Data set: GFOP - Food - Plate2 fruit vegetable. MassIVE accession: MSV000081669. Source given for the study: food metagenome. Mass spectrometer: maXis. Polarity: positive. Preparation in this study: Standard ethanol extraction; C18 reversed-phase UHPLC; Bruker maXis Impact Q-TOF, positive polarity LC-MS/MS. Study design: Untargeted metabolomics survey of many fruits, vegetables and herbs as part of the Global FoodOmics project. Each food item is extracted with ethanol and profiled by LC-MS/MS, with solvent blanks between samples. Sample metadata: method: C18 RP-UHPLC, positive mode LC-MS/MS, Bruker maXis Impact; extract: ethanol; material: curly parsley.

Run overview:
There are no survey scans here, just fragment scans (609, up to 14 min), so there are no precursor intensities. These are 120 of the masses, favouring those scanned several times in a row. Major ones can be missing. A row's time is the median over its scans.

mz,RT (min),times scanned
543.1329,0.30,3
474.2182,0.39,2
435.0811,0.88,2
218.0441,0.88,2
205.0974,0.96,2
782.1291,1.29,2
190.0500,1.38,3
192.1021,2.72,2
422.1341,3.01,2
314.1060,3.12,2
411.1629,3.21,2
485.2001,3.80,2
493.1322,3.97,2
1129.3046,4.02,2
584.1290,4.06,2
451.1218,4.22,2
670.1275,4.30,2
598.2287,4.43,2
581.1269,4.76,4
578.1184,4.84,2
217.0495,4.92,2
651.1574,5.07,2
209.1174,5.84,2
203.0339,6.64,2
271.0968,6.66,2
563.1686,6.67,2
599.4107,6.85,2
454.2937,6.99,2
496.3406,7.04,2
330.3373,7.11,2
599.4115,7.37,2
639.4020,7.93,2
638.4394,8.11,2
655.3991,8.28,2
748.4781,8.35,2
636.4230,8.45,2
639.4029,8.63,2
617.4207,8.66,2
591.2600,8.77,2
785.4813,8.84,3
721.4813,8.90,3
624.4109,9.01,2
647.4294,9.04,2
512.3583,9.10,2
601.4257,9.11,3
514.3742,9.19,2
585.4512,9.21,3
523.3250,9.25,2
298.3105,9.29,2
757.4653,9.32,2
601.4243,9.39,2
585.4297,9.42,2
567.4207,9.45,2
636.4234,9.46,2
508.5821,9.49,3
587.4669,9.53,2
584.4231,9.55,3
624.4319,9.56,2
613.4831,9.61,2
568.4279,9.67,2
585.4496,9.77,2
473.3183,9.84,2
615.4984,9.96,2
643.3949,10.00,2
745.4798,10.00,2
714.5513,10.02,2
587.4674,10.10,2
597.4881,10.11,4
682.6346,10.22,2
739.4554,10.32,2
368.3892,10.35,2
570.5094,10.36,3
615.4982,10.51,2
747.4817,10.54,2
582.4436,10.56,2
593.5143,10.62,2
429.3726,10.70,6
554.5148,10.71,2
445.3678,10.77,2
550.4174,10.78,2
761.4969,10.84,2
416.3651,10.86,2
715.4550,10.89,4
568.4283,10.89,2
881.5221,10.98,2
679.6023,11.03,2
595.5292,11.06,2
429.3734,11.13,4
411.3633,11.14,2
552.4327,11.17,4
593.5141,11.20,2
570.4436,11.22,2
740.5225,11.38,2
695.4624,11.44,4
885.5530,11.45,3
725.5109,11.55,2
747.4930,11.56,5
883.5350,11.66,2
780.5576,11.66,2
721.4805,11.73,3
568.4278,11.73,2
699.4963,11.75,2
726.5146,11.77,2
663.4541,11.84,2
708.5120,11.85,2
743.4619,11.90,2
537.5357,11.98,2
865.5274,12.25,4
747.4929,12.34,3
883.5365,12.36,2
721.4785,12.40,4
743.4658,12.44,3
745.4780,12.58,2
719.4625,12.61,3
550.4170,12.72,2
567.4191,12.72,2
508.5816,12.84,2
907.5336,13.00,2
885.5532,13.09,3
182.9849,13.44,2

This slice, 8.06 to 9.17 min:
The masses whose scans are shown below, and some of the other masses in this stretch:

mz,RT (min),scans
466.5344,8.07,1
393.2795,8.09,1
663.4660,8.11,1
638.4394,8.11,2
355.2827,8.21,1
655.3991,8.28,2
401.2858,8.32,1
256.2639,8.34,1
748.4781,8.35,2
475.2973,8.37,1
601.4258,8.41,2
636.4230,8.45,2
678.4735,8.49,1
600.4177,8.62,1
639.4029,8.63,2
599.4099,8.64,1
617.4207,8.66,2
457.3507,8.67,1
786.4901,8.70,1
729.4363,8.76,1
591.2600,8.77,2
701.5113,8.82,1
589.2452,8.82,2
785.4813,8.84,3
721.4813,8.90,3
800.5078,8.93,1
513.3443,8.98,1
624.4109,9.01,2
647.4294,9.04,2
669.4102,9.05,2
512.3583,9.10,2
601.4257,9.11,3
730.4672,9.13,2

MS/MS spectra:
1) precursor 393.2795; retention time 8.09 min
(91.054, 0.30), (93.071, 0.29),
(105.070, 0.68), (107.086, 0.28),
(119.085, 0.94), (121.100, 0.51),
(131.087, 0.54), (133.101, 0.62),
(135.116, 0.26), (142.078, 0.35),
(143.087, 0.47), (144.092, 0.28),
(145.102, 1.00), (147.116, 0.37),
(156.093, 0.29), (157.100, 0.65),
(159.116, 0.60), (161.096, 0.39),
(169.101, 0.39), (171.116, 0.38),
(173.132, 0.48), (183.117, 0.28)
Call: Precursor ion composition C27H37O2+; no structure assigned.
Peaks: 91.054 = C7H7+; 93.071 = C7H9+; 105.070 = C8H9+; 107.086 = C8H11+; 119.085 = C9H11+; 121.100 = C9H13+; 133.101 = C10H13+; 135.116 = C10H15+; 142.078 = C11H10+•; 145.102 = C11H13+; 156.093 = C12H12+•; 157.100 = C12H13+; 159.116 = C12H15+; 161.096 = C11H13O+; 169.101 = C13H13+; 171.116 = C13H15+; 173.132 = C13H17+; 183.117 = C14H15+

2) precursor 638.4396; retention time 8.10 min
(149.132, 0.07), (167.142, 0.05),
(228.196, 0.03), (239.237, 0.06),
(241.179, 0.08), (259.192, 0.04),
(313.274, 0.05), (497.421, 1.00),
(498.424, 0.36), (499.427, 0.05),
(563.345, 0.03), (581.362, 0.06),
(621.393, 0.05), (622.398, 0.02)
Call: Composition C32H65NO9P+; not identified further.
Peaks: 149.132 = C11H17+; 167.142 = C11H19O+; 239.237 = C16H31O+; 241.179 = C14H25O3+; 313.274 = C19H37O3+; 497.421 = C30H57O5+

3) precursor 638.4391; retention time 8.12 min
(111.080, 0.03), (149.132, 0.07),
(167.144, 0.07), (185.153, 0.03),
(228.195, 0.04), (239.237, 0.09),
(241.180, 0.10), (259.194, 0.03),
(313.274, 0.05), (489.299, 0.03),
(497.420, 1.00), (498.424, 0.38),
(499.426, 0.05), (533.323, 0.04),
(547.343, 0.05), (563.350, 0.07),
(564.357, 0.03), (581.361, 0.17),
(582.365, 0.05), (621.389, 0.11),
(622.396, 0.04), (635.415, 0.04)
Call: Composition C32H65NO9P+; not identified further. Likely class: Glycerophospholipids.
Peaks: 149.132 = C11H17+; 167.144 = C11H19O+; 228.195 = C13H26NO2+; 239.237 = C16H31O+; 241.180 = C14H25O3+; 313.274 = C19H37O3+; 497.420 = C30H57O5+

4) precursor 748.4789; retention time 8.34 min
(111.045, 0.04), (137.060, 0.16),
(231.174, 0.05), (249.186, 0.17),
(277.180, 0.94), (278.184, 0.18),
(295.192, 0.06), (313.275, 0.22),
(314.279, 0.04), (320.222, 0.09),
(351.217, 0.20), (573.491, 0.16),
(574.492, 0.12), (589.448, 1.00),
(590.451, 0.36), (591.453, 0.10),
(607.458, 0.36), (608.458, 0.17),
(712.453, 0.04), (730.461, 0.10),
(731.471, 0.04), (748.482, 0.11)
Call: Ion formula probably C38H71NO11P+.
Peaks: 111.045 = C6H7O2+; 137.060 = C8H9O2+; 231.174 = C16H23O+; 249.186 = C16H25O2+; 277.180 = C17H25O3+; 313.275 = C19H37O3+; 320.222 = C19H30NO3+; 351.217 = C20H31O5+; 589.448 = C36H61O6+; 607.458 = C36H63O7+; 608.458 = C36H65O5P+•; 712.453 = C38H67NO9P+; 748.482 = C38H71NO11P+ precursor

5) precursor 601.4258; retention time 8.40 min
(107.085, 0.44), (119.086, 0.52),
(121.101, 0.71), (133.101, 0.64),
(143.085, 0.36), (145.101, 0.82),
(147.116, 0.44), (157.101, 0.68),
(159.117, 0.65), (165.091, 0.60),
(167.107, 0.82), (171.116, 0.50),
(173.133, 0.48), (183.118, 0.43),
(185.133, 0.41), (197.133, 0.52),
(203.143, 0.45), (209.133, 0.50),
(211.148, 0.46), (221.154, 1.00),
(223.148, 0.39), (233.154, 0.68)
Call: Composition C40H57O4+; not identified further.
Peaks: 107.085 = C8H11+; 119.086 = C9H11+; 121.101 = C9H13+; 133.101 = C10H13+; 143.085 = C11H11+; 145.101 = C11H13+; 147.116 = C11H15+; 157.101 = C12H13+; 159.117 = C12H15+; 165.091 = C10H13O2+; 167.107 = C10H15O2+; 171.116 = C13H15+; 173.133 = C13H17+; 183.118 = C14H15+; 185.133 = C14H17+; 197.133 = C15H17+; 203.143 = C14H19O+; 209.133 = C16H17+; 211.148 = C16H19+; 221.154 = C14H21O2+; 223.148 = C17H19+; 233.154 = C15H21O2+

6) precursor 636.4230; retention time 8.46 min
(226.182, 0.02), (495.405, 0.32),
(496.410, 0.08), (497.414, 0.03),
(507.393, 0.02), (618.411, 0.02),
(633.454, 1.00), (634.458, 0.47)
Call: Composition C32H63NO9P+; not identified further. This scan alone may not settle the call. Much of the strong signal is not assigned to this ion.

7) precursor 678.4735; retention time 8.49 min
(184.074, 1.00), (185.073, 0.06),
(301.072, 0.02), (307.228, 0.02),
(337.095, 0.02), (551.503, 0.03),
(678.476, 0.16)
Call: Likely formula C35H68NO9P ([M+H]+, ion C35H69NO9P+).
Peaks: 184.074 = C5H15NO4P+; 678.476 = C35H69NO9P+ precursor

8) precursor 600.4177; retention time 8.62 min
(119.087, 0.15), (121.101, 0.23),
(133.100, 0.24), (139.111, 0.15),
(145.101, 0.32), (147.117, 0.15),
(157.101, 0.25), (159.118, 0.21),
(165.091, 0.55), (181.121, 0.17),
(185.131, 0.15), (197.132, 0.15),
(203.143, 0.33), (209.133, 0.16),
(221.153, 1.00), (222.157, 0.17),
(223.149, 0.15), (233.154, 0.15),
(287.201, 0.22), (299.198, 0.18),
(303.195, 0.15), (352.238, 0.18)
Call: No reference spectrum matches. No confident formula. By mass alone: 157.101 C12H13+, 147.117 C11H15+, 145.101 C11H13+, 133.100 C10H13+, 121.101 C9H13+.

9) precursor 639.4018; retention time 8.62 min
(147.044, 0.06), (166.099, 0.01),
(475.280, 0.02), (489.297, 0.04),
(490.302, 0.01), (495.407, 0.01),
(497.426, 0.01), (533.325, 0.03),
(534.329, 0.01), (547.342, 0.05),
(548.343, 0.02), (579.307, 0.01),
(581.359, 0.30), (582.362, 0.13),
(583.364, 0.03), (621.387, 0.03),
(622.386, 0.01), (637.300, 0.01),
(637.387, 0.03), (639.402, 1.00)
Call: Likely formula C40H56O5 ([M+Na]+, ion C40H56NaO5+). Likely class: Prenol lipids. This ion alone may not settle the call.
Peaks: 147.044 = C9H7O2+; 475.280 = C29H40NaO4+; 489.297 = C30H42NaO4+; 581.359 = C37H50NaO4+; 639.402 = C40H56NaO5+ precursor

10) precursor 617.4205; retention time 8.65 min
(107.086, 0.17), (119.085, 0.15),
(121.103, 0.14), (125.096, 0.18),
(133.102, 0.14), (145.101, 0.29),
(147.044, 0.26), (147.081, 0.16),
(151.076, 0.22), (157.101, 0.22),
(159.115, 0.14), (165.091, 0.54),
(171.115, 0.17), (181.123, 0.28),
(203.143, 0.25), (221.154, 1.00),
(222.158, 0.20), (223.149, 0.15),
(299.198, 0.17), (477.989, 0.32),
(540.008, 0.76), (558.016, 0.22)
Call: Appears at about the same time as scan 9, and the two masses fit one molecule, C40H56O5, as [M+Na]+ there and [M+H]+ here. So this ion is probably C40H57O5+.
Peaks: 107.086 = C8H11+; 119.085 = C9H11+; 125.096 = C8H13O+; 133.102 = C10H13+; 145.101 = C11H13+; 147.044 = C9H7O2+; 147.081 = C10H11O+; 157.101 = C12H13+; 165.091 = C10H13O2+; 181.123 = C11H17O2+; 203.143 = C14H19O+; 221.154 = C14H21O2+

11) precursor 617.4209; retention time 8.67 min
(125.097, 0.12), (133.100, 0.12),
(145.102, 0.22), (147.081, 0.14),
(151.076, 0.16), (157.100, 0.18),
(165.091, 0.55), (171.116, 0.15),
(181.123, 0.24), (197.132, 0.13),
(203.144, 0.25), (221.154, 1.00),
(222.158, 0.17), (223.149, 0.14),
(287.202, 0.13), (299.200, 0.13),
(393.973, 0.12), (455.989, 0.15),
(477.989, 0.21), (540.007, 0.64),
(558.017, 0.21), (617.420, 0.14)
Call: Elutes with scan 9, and the two masses fit one molecule, C40H56O5, as [M+Na]+ there and [M+H]+ here. That would make the ion C40H57O5+.
Peaks: 125.097 = C8H13O+; 133.100 = C10H13+; 145.102 = C11H13+; 147.081 = C10H11O+; 151.076 = C9H11O2+; 165.091 = C10H13O2+; 171.116 = C13H15+; 181.123 = C11H17O2+; 197.132 = C15H17+; 203.144 = C14H19O+; 221.154 = C14H21O2+; 223.149 = C17H19+; 287.202 = C19H27O2+; 299.200 = C20H27O2+; 617.420 = C40H57O5+ precursor

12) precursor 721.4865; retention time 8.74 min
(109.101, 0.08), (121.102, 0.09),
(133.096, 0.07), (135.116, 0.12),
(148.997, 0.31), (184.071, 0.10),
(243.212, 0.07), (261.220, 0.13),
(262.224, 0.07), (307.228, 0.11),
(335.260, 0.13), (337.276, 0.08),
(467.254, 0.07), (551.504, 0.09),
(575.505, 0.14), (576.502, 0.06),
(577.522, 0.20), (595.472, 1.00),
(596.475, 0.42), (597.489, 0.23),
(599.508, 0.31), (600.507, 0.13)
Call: Ion formula probably C39H70NaO10+. The call may need more than this one scan.
Peaks: 109.101 = C8H13+; 121.102 = C9H13+; 135.116 = C10H15+; 243.212 = C18H27+; 261.220 = C16H30NaO+; 307.228 = C19H31O3+; 335.260 = C21H35O3+; 551.504 = C35H67O4+; 575.505 = C37H67O4+; 595.472 = C37H64NaO4+

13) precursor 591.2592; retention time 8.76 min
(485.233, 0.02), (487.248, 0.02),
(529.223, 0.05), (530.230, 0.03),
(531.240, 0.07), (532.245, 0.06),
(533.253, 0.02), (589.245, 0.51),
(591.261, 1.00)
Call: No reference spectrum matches. Formula candidates: C34H39O9+, score 0.68. Assuming C34H39O9+: fragments: 533.253 C32H37O7+, 531.240 C32H35O7+, 529.223 C32H33O7+, 487.248 C31H35O5+.

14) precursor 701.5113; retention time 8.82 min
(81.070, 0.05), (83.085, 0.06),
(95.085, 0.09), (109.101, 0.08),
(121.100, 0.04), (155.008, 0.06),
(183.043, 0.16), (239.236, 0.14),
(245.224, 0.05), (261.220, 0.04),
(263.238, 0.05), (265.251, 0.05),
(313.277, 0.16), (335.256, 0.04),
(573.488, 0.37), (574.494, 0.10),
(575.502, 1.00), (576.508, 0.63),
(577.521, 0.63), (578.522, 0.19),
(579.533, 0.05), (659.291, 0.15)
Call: [M+H]+ of C39H73O8P; a weak lead is CCCCCC=CCC=CCCCCCCCC(=O)OCC(COP(=O)(O)OCC)OC(=O)CCCCCCCCCCCCCCC or something close to it.
Peaks: 81.070 = C6H9+; 83.085 = C6H11+; 95.085 = C7H11+; 109.101 = C8H13+; 121.100 = C9H13+; 239.236 = C16H31O+; 263.238 = C18H31O+; 573.488 = C37H65O4+; 575.502 = C37H67O4+; 577.521 = C37H69O4+; 579.533 = C37H71O4+

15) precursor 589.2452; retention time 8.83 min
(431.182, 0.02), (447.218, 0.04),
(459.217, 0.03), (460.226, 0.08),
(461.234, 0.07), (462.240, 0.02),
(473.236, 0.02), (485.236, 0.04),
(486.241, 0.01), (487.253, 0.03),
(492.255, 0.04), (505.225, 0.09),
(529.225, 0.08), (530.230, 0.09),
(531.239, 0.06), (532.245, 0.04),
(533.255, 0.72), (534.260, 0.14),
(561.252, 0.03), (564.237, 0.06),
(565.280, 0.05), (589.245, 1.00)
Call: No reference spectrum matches. Formula candidates: C22H41N2O16+, score 0.28; C29H42NaO9S+, score 0.11. Neutral losses: C2H4O2 to 529.225.

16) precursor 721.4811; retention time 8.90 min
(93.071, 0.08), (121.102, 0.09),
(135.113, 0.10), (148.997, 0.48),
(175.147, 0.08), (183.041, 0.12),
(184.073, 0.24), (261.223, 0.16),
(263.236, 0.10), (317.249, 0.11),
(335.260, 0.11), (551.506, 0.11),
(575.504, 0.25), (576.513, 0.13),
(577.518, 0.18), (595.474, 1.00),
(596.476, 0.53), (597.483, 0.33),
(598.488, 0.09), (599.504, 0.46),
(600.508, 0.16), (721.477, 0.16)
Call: Composition C39H71NaO8P+; not identified further.
Peaks: 121.102 = C9H13+; 148.997 = C2H7NaO4P+; 263.236 = C18H31O+; 317.249 = C21H33O2+; 335.260 = C21H35O3+; 576.513 = C37H68O4+•; 597.483 = C37H66NaO4+; 721.477 = C39H71NaO8P+ precursor

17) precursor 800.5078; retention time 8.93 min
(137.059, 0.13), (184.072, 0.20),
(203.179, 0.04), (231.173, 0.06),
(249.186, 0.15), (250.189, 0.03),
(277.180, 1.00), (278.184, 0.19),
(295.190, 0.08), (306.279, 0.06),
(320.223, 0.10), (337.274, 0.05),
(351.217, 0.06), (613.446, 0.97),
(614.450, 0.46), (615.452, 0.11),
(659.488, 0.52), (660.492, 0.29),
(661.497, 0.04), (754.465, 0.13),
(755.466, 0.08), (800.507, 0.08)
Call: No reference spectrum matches. No confident formula. Neutral losses: C2H6O to 754.465, C2H8NO4P to 659.488.

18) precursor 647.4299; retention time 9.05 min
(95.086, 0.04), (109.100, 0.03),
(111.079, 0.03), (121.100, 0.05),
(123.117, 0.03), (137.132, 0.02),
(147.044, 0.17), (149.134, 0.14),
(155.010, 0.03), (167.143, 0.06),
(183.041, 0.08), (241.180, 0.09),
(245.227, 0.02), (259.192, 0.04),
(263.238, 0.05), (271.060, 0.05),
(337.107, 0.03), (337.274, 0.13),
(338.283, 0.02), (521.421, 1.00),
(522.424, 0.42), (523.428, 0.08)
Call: Likely formula C34H63O9P ([M+H]+, ion C34H64O9P+).
Possible structures for C34H63O9P [M+H]+ (probability): 0.11 CCCCCC=CCC=CCCCCCCCC(=O)OC(COC(=O)CCCCCCCCCCO)COP(=O)(O)OCC (in silico); 0.05 CCCCCC=CCC=CCCCCCCCC(=O)OCC(COP(=O)(O)OCC)OC(=O)CCCCCCCCCCO (in silico); 0.84 none of these
Peaks: 95.086 = C7H11+; 147.044 = C9H7O2+; 167.143 = C11H19O+; 183.041 = C5H12O5P+; 241.180 = C14H25O3+; 263.238 = C18H31O+; 337.274 = C21H37O3+; 521.421 = C32H57O5+

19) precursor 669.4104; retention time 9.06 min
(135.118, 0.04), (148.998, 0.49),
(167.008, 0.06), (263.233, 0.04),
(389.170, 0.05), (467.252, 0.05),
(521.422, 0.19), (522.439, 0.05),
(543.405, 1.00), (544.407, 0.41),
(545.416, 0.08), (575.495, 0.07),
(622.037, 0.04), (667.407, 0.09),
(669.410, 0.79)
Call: Elutes with scan 18, and the two masses fit one molecule, C34H63O9P, as [M+H]+ there and [M+Na]+ here. So this ion is probably C34H63NaO9P+.
Peaks: 135.118 = C10H15+; 148.998 = C2H7NaO4P+; 167.008 = C2H9NaO5P+; 389.170 = C16H31NaO7P+; 467.252 = C23H41NaO6P+; 521.422 = C32H57O5+; 545.416 = C32H58NaO5+

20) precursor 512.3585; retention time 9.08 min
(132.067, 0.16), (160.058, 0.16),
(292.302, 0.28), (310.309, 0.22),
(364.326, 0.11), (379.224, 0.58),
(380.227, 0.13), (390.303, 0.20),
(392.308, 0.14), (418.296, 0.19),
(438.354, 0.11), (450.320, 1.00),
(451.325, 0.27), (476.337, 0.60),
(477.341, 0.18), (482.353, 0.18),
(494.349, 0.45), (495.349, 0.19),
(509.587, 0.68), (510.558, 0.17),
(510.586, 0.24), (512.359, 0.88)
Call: Composition C28H50NO7+; not identified further.

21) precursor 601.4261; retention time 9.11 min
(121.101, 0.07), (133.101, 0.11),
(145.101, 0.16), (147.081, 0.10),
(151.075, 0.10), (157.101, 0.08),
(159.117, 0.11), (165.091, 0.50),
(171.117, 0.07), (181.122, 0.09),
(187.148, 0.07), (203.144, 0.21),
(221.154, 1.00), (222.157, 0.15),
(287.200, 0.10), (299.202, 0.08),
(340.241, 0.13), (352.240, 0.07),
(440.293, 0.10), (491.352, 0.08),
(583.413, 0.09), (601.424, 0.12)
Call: Composition C40H57O4+; not identified further.
Peaks: 121.101 = C9H13+; 133.101 = C10H13+; 145.101 = C11H13+; 147.081 = C10H11O+; 151.075 = C9H11O2+; 157.101 = C12H13+; 159.117 = C12H15+; 165.091 = C10H13O2+; 171.117 = C13H15+; 181.122 = C11H17O2+; 187.148 = C14H19+; 203.144 = C14H19O+; 221.154 = C14H21O2+; 287.200 = C19H27O2+; 340.241 = C23H32O2+•; 491.352 = C33H47O3+; 583.413 = C40H55O3+; 601.424 = C40H57O4+ precursor

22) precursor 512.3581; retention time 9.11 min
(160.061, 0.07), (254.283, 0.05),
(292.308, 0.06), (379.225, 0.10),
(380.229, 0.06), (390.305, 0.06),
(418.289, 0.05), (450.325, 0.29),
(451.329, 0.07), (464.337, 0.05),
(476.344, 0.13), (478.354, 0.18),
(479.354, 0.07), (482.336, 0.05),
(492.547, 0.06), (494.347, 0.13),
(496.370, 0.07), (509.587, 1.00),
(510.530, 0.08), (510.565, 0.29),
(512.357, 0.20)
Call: Ion formula probably C28H50NO7+. This scan alone may not settle the call. Much of the strong signal is not assigned to this ion.

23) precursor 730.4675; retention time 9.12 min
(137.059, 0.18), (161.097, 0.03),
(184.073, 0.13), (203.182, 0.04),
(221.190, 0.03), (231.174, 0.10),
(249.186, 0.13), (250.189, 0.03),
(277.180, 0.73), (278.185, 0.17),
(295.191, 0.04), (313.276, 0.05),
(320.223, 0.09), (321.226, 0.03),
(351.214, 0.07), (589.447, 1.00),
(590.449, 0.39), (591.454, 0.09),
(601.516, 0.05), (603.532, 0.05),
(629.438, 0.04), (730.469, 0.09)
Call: Ion formula probably C38H69NO10P+.
Peaks: 137.059 = C8H9O2+; 184.073 = C5H15NO4P+; 231.174 = C16H23O+; 249.186 = C16H25O2+; 277.180 = C17H25O3+; 320.223 = C19H30NO3+; 589.447 = C36H61O6+; 730.469 = C38H69NO10P+ precursor

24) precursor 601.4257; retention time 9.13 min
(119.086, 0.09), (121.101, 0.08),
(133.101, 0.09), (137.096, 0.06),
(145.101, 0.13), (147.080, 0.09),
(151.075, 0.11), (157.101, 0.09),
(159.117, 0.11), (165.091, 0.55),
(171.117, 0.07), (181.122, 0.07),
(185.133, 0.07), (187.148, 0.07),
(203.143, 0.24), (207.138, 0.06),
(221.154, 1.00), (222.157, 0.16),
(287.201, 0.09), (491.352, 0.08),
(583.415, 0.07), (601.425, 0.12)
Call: Ion formula probably C40H57O4+.
Peaks: 119.086 = C9H11+; 121.101 = C9H13+; 133.101 = C10H13+; 137.096 = C9H13O+; 145.101 = C11H13+; 147.080 = C10H11O+; 151.075 = C9H11O2+; 157.101 = C12H13+; 159.117 = C12H15+; 165.091 = C10H13O2+; 171.117 = C13H15+; 181.122 = C11H17O2+; 185.133 = C14H17+; 187.148 = C14H19+; 203.143 = C14H19O+; 207.138 = C13H19O2+; 221.154 = C14H21O2+; 287.201 = C19H27O2+; 491.352 = C33H47O3+; 583.415 = C40H55O3+; 601.425 = C40H57O4+ precursor

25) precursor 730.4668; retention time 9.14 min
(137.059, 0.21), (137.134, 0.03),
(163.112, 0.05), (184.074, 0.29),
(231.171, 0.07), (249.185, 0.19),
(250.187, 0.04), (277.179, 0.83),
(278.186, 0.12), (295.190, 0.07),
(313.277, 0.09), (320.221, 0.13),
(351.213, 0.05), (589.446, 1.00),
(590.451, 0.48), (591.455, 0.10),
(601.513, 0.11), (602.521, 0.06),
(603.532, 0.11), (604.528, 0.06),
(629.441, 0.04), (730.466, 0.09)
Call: Ion formula probably C38H69NO10P+. This scan alone may not settle the call.
Peaks: 137.059 = C8H9O2+; 163.112 = C11H15O+; 184.074 = C5H15NO4P+; 249.185 = C16H25O2+; 277.179 = C17H25O3+; 278.186 = C17H26O3+•; 295.190 = C17H27O4+; 320.221 = C19H30NO3+; 589.446 = C36H61O6+; 730.466 = C38H69NO10P+ precursor

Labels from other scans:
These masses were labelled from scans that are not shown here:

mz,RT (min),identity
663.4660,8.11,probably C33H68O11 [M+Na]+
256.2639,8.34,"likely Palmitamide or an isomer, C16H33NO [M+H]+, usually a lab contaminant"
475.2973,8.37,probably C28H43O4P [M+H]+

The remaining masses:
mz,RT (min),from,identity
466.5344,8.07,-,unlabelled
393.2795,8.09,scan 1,C27H37O2+
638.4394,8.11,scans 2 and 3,C32H65NO9P+
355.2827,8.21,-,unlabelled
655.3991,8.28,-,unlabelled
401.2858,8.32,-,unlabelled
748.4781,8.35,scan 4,tentatively C38H71NO11P+
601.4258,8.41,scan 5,C40H57O4+
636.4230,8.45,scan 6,probably C32H63NO9P+ (the spectrum may be mixed)
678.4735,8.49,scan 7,probably C35H68NO9P [M+H]+
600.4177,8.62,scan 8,unlabelled
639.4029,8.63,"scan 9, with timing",probably [M+Na]+ of the molecule that gives 617.4207 (C40H56O5)
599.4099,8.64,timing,probably [M+H-H2O]+ of the molecule that gives 617.4207 (C40H56O5)
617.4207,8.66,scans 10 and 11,probably C40H56O5 [M+H]+
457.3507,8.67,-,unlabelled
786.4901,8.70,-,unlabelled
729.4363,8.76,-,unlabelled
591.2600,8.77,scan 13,unlabelled
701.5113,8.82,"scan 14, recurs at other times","tentatively CCCCCC=CCC=CCCCCCCCC(=O)OCC(COP(=O)(O)OCC)OC(=O)CCCCCCCCCCCCCCC or an isomer, C39H73O8P [M+H]+ (perhaps background, or a peak's tail)"
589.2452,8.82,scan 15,unlabelled
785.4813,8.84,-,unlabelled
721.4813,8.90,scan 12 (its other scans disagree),tentatively C39H70NaO10+
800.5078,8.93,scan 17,unlabelled
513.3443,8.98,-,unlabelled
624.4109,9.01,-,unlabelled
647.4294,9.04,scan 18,probably C34H63O9P [M+H]+
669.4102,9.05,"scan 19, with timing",probably [M+Na]+ of the molecule that gives 647.4294 (C34H63O9P)
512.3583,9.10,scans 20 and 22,probably C28H50NO7+
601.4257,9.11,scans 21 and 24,C40H57O4+
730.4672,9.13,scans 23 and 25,tentatively C38H69NO10P+

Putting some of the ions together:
- At 8.66 min, 3 masses probably come from one molecule, C40H56O5: 617.4207 [M+H]+, 639.4029 [M+Na]+ and 599.4099 [M+H-H2O]+.
- At 9.04 min, 2 masses probably come from one molecule, C34H63O9P: 647.4294 [M+H]+ and 669.4102 [M+Na]+.